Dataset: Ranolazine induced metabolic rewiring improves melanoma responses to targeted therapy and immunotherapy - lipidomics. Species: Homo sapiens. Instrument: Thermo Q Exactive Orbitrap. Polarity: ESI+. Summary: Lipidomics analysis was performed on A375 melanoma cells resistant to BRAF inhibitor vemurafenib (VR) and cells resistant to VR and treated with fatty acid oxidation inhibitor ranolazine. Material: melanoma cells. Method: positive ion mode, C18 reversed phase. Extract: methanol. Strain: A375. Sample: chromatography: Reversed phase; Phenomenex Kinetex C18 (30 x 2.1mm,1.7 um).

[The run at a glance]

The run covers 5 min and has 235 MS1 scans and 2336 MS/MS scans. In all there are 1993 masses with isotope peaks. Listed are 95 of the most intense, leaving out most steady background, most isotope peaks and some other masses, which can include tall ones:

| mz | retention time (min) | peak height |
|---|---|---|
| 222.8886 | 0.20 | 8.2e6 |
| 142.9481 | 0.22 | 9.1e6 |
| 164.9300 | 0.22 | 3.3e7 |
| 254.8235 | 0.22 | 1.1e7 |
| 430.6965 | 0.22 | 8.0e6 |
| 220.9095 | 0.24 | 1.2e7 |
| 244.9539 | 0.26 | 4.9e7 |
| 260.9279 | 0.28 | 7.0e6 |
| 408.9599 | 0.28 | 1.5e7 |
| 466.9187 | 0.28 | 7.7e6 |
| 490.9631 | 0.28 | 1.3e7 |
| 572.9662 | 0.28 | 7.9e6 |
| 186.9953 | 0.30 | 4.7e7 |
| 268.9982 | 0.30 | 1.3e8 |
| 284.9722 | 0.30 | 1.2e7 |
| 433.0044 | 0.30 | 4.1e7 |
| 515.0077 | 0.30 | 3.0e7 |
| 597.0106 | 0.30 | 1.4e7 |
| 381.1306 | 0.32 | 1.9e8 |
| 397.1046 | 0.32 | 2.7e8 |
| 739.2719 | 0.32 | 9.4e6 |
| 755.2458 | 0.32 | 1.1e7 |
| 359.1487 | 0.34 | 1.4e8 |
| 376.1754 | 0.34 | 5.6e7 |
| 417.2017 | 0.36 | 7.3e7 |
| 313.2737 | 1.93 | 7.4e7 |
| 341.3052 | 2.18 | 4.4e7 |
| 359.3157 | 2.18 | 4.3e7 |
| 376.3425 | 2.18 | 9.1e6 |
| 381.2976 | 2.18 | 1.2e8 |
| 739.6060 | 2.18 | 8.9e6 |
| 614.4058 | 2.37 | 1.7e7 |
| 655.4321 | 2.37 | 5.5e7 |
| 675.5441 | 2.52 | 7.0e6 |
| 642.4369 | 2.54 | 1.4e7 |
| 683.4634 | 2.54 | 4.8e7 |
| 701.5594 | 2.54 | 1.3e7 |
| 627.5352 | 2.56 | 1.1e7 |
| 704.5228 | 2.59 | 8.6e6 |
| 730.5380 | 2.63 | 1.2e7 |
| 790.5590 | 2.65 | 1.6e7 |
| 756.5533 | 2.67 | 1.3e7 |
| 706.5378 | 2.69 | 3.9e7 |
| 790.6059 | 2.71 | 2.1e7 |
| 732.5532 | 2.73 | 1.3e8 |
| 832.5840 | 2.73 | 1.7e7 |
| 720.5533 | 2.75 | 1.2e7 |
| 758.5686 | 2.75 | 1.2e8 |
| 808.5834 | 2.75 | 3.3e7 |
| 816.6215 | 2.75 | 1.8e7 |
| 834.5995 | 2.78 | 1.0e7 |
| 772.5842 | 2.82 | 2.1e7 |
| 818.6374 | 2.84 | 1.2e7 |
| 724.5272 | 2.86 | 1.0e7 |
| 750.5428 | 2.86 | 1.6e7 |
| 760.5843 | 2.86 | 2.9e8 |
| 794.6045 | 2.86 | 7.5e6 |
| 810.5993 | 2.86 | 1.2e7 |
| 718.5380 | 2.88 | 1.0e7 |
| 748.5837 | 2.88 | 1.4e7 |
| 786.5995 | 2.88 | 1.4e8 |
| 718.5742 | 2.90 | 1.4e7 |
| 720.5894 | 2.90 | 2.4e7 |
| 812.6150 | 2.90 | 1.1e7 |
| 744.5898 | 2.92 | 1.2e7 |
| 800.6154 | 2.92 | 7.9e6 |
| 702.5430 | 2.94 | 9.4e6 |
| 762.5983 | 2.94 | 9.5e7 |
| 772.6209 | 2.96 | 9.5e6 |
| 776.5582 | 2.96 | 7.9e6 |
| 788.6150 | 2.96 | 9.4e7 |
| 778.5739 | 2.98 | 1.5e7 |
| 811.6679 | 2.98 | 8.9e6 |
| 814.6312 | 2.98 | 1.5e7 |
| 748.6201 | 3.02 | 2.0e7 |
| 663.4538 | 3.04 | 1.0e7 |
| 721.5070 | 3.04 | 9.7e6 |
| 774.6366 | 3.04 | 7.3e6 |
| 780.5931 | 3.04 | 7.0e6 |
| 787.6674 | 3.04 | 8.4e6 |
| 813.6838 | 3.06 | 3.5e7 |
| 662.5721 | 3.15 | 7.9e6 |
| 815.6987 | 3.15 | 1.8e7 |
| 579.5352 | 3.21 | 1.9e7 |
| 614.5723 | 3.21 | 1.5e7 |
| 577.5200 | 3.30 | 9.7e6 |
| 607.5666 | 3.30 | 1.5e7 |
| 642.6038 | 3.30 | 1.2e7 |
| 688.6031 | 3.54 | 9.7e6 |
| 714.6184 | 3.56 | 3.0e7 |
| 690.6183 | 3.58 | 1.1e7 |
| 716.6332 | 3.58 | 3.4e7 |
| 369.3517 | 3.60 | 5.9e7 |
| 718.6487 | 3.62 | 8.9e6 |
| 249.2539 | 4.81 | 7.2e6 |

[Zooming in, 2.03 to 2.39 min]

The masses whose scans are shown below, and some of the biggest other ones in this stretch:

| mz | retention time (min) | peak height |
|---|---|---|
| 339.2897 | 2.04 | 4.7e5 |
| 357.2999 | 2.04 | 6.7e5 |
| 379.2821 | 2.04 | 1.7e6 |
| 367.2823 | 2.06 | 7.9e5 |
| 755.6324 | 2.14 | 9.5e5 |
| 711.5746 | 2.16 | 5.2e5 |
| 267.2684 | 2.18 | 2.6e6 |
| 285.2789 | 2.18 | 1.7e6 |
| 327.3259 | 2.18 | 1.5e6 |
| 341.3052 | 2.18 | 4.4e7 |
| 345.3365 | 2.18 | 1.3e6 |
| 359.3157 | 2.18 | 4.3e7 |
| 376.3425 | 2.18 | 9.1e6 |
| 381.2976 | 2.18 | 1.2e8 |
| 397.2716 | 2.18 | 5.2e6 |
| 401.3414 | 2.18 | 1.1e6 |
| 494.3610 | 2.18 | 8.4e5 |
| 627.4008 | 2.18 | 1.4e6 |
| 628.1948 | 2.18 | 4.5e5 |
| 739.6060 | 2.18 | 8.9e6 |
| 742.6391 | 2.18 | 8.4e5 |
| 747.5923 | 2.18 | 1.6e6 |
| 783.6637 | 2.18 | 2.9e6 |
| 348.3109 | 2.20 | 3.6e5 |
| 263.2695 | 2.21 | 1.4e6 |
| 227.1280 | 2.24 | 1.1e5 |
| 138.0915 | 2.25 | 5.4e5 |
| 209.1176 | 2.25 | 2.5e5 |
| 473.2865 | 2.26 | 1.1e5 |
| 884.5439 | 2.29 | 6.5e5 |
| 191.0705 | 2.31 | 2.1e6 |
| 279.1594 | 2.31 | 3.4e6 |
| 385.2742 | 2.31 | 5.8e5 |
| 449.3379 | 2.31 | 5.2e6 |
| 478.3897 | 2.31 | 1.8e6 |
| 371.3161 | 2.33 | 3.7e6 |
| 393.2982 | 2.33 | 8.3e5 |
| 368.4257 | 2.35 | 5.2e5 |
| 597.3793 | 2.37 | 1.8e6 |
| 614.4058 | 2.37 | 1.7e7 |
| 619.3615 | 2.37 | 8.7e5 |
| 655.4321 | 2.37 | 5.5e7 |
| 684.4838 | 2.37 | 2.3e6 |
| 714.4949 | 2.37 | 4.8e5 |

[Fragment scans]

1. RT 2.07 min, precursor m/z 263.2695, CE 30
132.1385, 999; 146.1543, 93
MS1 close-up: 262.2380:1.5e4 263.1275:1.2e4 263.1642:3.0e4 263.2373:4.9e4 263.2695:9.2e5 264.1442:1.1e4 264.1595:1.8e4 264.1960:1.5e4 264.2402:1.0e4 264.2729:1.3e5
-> Possibly a dimer of the ion at 132.1385. By mass alone: 146.1543 C8H20NO+, 132.1385 C7H18NO+.

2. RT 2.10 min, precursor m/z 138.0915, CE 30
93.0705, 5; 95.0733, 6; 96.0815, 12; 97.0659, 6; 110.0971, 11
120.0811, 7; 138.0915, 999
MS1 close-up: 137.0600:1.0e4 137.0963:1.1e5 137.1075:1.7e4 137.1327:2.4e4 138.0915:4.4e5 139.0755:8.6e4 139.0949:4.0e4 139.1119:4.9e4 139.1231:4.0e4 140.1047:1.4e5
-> The ion is C8H12NO+. Confidence 1.00.
Fragment ions:
- 93.0705 C7H9+ (loss of CH3NO)
- 96.0815 C6H10N+ (loss of C2H2O)
- 97.0659 C6H9O+ (loss of C2H3N)
- 110.0971 C7H12N+ (loss of CO)
- 120.0811 C8H10N+ (loss of H2O)
- 138.0915 precursor

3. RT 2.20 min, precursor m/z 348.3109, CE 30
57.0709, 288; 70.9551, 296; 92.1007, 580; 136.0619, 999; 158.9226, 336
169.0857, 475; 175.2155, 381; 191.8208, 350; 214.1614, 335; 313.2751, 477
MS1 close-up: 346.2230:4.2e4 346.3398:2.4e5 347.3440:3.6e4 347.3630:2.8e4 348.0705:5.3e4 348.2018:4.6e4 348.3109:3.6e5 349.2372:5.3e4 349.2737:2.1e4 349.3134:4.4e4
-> Tentative composition C19H42NO4+. Some main peaks are unassigned, so the spectrum may be mixed.

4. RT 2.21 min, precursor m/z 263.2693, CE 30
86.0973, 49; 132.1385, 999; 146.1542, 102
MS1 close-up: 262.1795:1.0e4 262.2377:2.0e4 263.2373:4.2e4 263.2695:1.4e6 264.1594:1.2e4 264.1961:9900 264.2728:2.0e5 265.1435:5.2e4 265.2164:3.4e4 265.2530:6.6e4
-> Possibly a dimer of the ion at 132.1385. By mass alone: 146.1542 C8H20NO+, 132.1385 C7H18NO+.

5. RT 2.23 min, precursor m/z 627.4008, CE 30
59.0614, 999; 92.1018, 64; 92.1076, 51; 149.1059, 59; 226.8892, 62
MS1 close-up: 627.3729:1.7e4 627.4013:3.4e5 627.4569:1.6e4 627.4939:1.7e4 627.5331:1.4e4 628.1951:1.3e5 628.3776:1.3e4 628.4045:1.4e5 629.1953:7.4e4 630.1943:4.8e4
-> By mass alone: 59.0614 C2H7N2+. Candidate ion formulas, none certain: C36H55N2O7+ 0.18.

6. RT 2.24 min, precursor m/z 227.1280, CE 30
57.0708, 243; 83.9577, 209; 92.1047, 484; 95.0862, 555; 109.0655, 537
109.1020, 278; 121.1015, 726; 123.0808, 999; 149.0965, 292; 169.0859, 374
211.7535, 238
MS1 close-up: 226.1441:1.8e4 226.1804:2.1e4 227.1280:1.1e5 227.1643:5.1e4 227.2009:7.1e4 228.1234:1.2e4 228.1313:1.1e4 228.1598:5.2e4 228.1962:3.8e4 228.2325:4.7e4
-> The ion is C12H19O4+. Confidence 0.93.
Fragment ions:
- 57.0708 C4H9+ (loss of C8H10O4)
- 95.0862 C7H11+ (loss of C5H8O4)
- 109.0655 C7H9O+ (loss of C5H10O3)
- 109.1020 C8H13+ (loss of C4H6O4)
- 121.1015 C9H13+ (loss of C3H6O4)
- 123.0808 C8H11O+ (loss of C4H8O3)
- 149.0965 C10H13O+ (loss of C2H6O3)

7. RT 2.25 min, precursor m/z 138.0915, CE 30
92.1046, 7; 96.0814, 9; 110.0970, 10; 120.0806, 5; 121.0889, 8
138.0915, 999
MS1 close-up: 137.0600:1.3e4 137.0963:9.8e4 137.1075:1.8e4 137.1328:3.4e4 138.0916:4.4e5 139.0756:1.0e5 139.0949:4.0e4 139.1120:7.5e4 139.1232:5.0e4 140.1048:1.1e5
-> The ion is C8H12NO+. Confidence 0.98.
Fragment ions:
- 96.0814 C6H10N+ (loss of C2H2O)
- 110.0970 C7H12N+ (loss of CO)
- 120.0806 C8H10N+ (loss of H2O)
- 121.0889 C8H11N+•
- 138.0915 precursor

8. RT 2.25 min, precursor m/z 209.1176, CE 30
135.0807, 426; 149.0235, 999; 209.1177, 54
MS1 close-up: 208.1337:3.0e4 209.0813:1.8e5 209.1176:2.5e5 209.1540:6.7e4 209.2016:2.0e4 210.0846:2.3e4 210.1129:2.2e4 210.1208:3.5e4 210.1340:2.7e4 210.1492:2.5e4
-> The ion is C12H17O3+. May be an in-source fragment. Some main peaks are unassigned, so the spectrum may be mixed. The spectrum may be mixed.

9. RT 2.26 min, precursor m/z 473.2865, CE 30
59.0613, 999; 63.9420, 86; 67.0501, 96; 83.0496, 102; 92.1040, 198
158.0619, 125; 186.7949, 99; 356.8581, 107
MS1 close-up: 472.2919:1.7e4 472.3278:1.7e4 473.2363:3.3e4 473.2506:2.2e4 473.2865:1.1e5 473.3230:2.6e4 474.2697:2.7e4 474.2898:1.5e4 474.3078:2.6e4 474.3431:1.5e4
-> By mass alone: 83.0496 C5H7O+, 59.0613 C2H7N2+. Candidate ion formulas, none certain: C23H41N2O8+ 0.12.

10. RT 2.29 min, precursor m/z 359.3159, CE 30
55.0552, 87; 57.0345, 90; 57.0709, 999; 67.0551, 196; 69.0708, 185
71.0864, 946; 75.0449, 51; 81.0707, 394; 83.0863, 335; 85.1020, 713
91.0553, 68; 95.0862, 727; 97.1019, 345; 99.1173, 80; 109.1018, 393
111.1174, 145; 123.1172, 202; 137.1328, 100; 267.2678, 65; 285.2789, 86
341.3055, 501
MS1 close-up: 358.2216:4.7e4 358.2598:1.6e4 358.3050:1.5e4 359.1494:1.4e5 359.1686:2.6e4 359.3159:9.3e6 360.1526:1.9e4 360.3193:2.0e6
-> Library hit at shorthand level: MG 18:0 | C21H42O4 | [M+H]+.
Fragment ions:
- 55.0552 C4H7+
- 57.0345 C3H5O+
- 57.0709 C4H9+
- 67.0551 C5H7+
- 69.0708 C5H9+
- 71.0864 C5H11+
- 75.0449 C3H7O2+
- 81.0707 C6H9+
- 83.0863 C6H11+
- 85.1020 C6H13+
- 95.0862 C7H11+
- 97.1019 C7H13+
- 99.1173 C7H15+
- 109.1018 C8H13+
- 111.1174 C8H15+
- 123.1172 C9H15+
- 137.1328 C10H17+

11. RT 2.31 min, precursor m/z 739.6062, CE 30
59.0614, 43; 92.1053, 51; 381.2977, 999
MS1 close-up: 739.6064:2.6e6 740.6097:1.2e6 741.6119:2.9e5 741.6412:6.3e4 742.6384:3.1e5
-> Elutes with scan 10, and together they fit one molecule, C21H42O4, as [M+H]+ there and [2M+Na]+ here. The ion is then C42H84NaO8+.

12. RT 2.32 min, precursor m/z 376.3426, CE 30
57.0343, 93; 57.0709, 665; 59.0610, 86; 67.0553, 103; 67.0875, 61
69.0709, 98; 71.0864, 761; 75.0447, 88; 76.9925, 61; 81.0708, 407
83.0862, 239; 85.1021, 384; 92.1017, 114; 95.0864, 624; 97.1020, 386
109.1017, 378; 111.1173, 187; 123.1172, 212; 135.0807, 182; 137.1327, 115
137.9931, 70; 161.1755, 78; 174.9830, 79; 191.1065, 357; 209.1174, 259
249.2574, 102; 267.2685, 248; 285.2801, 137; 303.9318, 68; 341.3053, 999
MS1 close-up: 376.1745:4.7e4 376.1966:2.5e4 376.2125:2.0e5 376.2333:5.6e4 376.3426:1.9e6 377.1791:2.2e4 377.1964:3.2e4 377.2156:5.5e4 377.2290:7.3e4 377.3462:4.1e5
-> Elutes with scan 10, and together they fit one molecule, C21H42O4, as [M+H]+ there and [M+NH4]+ here. A weak lead: MG 18:0, C21H42O4, [M+NH4]+. Confidence 0.50.
Fragment ions:
- 57.0343 C3H5O+
- 57.0709 C4H9+
- 67.0553 C5H7+
- 69.0709 C5H9+
- 71.0864 C5H11+
- 75.0447 C3H7O2+
- 81.0708 C6H9+
- 83.0862 C6H11+
- 85.1021 C6H13+
- 95.0864 C7H11+
- 97.1020 C7H13+
- 109.1017 C8H13+
- 111.1173 C8H15+
- 123.1172 C9H15+
- 135.0807 C9H11O+
- 137.1327 C10H17+
- 285.2801 C18H37O2+ (loss of C3H9NO2)

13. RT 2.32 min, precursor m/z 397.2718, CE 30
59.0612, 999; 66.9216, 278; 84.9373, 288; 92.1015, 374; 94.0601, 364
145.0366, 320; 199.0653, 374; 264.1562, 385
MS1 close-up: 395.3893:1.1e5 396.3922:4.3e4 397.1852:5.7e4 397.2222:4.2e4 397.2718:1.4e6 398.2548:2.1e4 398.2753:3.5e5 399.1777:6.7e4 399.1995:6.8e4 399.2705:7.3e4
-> Appears at about the same time as scan 10, and together they fit one molecule, C21H42O4, as [M+H]+ there and [M+K]+ here. The ion is then C21H42KO4+.

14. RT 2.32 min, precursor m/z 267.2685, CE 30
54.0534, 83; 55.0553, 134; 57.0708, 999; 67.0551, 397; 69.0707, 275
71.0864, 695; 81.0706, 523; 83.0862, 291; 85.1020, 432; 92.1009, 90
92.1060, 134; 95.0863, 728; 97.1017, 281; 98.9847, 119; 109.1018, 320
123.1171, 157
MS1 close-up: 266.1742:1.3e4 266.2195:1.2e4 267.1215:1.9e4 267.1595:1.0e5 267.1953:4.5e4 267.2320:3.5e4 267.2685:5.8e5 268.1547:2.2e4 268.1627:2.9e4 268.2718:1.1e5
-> The ion is C18H35O+. Confidence 1.00.
Fragment ions:
- 55.0553 C4H7+
- 57.0708 C4H9+
- 67.0551 C5H7+
- 69.0707 C5H9+ (loss of C13H26O)
- 71.0864 C5H11+ (loss of C13H24O)
- 81.0706 C6H9+ (loss of C12H26O)
- 83.0862 C6H11+ (loss of C12H24O)
- 85.1020 C6H13+ (loss of C12H22O)
- 95.0863 C7H11+ (loss of C11H24O)
- 97.1017 C7H13+ (loss of C11H22O)
- 109.1018 C8H13+ (loss of C10H22O)
- 123.1171 C9H15+ (loss of C9H20O)

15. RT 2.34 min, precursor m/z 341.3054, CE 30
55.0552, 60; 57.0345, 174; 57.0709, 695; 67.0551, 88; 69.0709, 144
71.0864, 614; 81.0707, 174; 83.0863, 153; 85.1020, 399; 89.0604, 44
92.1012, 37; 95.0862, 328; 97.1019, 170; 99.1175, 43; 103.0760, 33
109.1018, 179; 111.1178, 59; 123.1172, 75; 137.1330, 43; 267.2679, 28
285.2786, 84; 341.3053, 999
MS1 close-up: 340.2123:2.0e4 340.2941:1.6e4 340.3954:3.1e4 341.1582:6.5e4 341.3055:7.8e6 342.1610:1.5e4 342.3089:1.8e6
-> Comes out with scan 10, and together they fit one molecule, C21H42O4, as [M+H]+ there and [M+H-H2O]+ here. A weak lead: MG 18:0, C21H42O4, [M+H-H2O]+. Confidence 0.52.
Fragment ions:
- 55.0552 C4H7+
- 57.0345 C3H5O+
- 57.0709 C4H9+
- 67.0551 C5H7+
- 69.0709 C5H9+
- 71.0864 C5H11+
- 81.0707 C6H9+
- 83.0863 C6H11+
- 85.1020 C6H13+
- 95.0862 C7H11+
- 97.1019 C7H13+
- 99.1175 C7H15+
- 103.0760 C5H11O2+
- 109.1018 C8H13+
- 111.1178 C8H15+
- 123.1172 C9H15+
- 137.1330 C10H17+
- 341.3053 precursor

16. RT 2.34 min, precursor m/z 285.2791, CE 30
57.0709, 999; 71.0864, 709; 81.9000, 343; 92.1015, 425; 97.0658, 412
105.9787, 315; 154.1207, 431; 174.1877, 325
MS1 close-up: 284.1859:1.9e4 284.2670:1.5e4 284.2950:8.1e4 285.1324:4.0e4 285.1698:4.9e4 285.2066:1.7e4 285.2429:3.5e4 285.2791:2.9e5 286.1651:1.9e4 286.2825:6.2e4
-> C18H37O2+; most likely C18H36O2 as [M+H]+. No structure assigned. Confidence 0.74.
Fragment ions:
- 57.0709 C4H9+
- 71.0864 C5H11+
- 97.0658 C6H9O+

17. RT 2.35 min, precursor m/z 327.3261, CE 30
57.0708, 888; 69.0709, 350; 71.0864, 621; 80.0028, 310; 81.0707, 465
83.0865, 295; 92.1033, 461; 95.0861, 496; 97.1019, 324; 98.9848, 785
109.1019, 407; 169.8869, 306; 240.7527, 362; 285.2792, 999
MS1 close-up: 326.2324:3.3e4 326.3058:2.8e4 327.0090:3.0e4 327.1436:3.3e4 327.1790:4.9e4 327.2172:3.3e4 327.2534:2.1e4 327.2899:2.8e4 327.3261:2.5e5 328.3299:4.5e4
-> C21H43O2+; most likely C21H42O2 as [M+H]+. No structure assigned. Confidence 0.94.
Fragment ions:
- 57.0708 C4H9+
- 69.0709 C5H9+
- 71.0864 C5H11+
- 81.0707 C6H9+
- 83.0865 C6H11+
- 95.0861 C7H11+
- 97.1019 C7H13+
- 109.1019 C8H13+
Possible structures for C21H42O2 [M+H]+ (probability):
- 0.08 propan-2-yl octadecanoate, CCCCCCCCCCCCCCCCCC(=O)OC(C)C
- 0.05 propyl octadecanoate, CCCCCCCCCCCCCCCCCC(=O)OCCC
- 0.87 something else

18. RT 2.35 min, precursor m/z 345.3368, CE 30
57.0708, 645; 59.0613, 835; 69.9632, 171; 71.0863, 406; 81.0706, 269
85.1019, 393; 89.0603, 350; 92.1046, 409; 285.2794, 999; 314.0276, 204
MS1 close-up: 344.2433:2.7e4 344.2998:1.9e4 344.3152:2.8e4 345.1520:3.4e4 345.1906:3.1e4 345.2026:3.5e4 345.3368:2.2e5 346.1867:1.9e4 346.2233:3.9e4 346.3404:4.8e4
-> Tentative composition C21H45O3+. Confidence 0.71.
Fragment ions:
- 57.0708 C4H9+
- 71.0863 C5H11+
- 81.0706 C6H9+
- 85.1019 C6H13+
- 285.2794 C18H37O2+ (loss of C3H8O)

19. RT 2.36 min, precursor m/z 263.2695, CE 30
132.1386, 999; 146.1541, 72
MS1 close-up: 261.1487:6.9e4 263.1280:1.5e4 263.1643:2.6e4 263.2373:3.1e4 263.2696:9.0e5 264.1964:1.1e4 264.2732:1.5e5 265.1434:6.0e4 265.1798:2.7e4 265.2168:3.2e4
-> Tentative composition C14H35N2O2+. This scan alone may not settle the call. Confidence 0.82.
Fragment ions:
- 132.1386 C7H18NO+ (loss of C7H17NO)
- 146.1541 C8H20NO+ (loss of C6H15NO)

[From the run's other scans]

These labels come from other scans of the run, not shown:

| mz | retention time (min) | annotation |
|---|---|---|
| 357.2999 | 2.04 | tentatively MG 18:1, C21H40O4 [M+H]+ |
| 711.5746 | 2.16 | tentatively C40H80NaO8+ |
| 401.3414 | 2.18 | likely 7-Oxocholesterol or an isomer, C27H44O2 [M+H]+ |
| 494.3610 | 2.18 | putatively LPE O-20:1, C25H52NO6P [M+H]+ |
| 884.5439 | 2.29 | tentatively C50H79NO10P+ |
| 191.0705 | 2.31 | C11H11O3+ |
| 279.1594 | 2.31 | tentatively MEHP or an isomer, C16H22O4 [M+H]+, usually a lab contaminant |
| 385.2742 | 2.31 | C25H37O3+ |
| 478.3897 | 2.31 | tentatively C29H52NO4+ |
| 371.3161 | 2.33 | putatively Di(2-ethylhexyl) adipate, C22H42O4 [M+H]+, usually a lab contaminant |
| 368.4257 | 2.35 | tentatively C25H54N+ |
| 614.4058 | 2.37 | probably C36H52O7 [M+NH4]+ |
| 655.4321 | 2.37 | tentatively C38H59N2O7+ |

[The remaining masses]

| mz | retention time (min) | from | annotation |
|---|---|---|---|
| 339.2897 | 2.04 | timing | probably [M+H-H2O]+ of the molecule that gives 357.2999 (tentatively MG 18:1) |
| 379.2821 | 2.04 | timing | probably [M+Na]+ of the molecule that gives 357.2999 (tentatively MG 18:1) |
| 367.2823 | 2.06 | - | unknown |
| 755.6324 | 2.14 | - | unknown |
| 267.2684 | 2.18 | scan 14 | C18H35O+ |
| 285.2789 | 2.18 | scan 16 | probably C18H36O2 [M+H]+ |
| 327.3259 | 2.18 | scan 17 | probably C21H42O2 [M+H]+ |
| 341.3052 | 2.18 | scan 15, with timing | probably [M+H-H2O]+ of the molecule that gives 359.3157 (putatively MG 18:0) |
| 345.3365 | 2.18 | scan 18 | tentatively C21H45O3+ |
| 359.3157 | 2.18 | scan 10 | putatively MG 18:0, C21H42O4 [M+H]+ |
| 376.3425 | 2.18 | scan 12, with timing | probably [M+NH4]+ of the molecule that gives 359.3157 (putatively MG 18:0) |
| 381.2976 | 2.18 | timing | probably [M+Na]+ of the molecule that gives 359.3157 (putatively MG 18:0) |
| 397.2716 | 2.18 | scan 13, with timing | probably [M+K]+ of the molecule that gives 359.3157 (putatively MG 18:0) |
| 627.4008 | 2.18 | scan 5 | unknown |
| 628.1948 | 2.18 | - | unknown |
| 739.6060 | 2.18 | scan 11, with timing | probably [2M+Na]+ of the molecule that gives 359.3157 (putatively MG 18:0) |
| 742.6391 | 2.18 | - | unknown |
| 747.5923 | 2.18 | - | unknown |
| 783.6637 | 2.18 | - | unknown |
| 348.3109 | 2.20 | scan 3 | tentatively C19H42NO4+ (the spectrum may be mixed) |
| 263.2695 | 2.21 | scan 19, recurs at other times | tentatively C14H35N2O2+ (perhaps background, or a peak's tail) |
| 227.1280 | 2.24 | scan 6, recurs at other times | C12H19O4+ (perhaps background, or a peak's tail) |
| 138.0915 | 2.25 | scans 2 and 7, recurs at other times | C8H12NO+ (perhaps background, or a peak's tail) |
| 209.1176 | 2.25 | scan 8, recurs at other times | probably C12H17O3+ (the spectrum may be mixed) (perhaps background, or a peak's tail) |
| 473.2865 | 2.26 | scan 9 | unknown |
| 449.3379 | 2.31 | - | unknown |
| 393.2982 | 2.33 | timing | probably [M+Na]+ of the molecule that gives 371.3161 (putatively Di(2-ethylhexyl) adipate), usually a lab contaminant |
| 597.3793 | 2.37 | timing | probably [M+H]+ of the molecule that gives 614.4058 (C36H52O7) |
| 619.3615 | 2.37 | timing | probably [M+Na]+ of the molecule that gives 614.4058 (C36H52O7) |
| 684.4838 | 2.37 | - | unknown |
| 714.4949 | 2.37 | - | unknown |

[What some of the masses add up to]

- At 2.04 min, 3 masses probably come from one molecule, tentatively MG 18:1 (C21H40O4): 357.2999 [M+H]+, 379.2821 [M+Na]+ and 339.2897 [M+H-H2O]+.
- At 2.18 min, 6 masses probably come from one molecule, putatively MG 18:0 (C21H42O4): 359.3157 [M+H]+, 381.2976 [M+Na]+, 376.3425 [M+NH4]+, 397.2716 [M+K]+, 341.3052 [M+H-H2O]+ and 739.6060 [2M+Na]+.
- At 2.33 min, 2 masses probably come from one molecule, putatively Di(2-ethylhexyl) adipate (C22H42O4), usually a lab contaminant: 371.3161 [M+H]+ and 393.2982 [M+Na]+.
- At 2.37 min, 3 masses probably come from one molecule, C36H52O7: 614.4058 [M+NH4]+, 597.3793 [M+H]+ and 619.3615 [M+Na]+.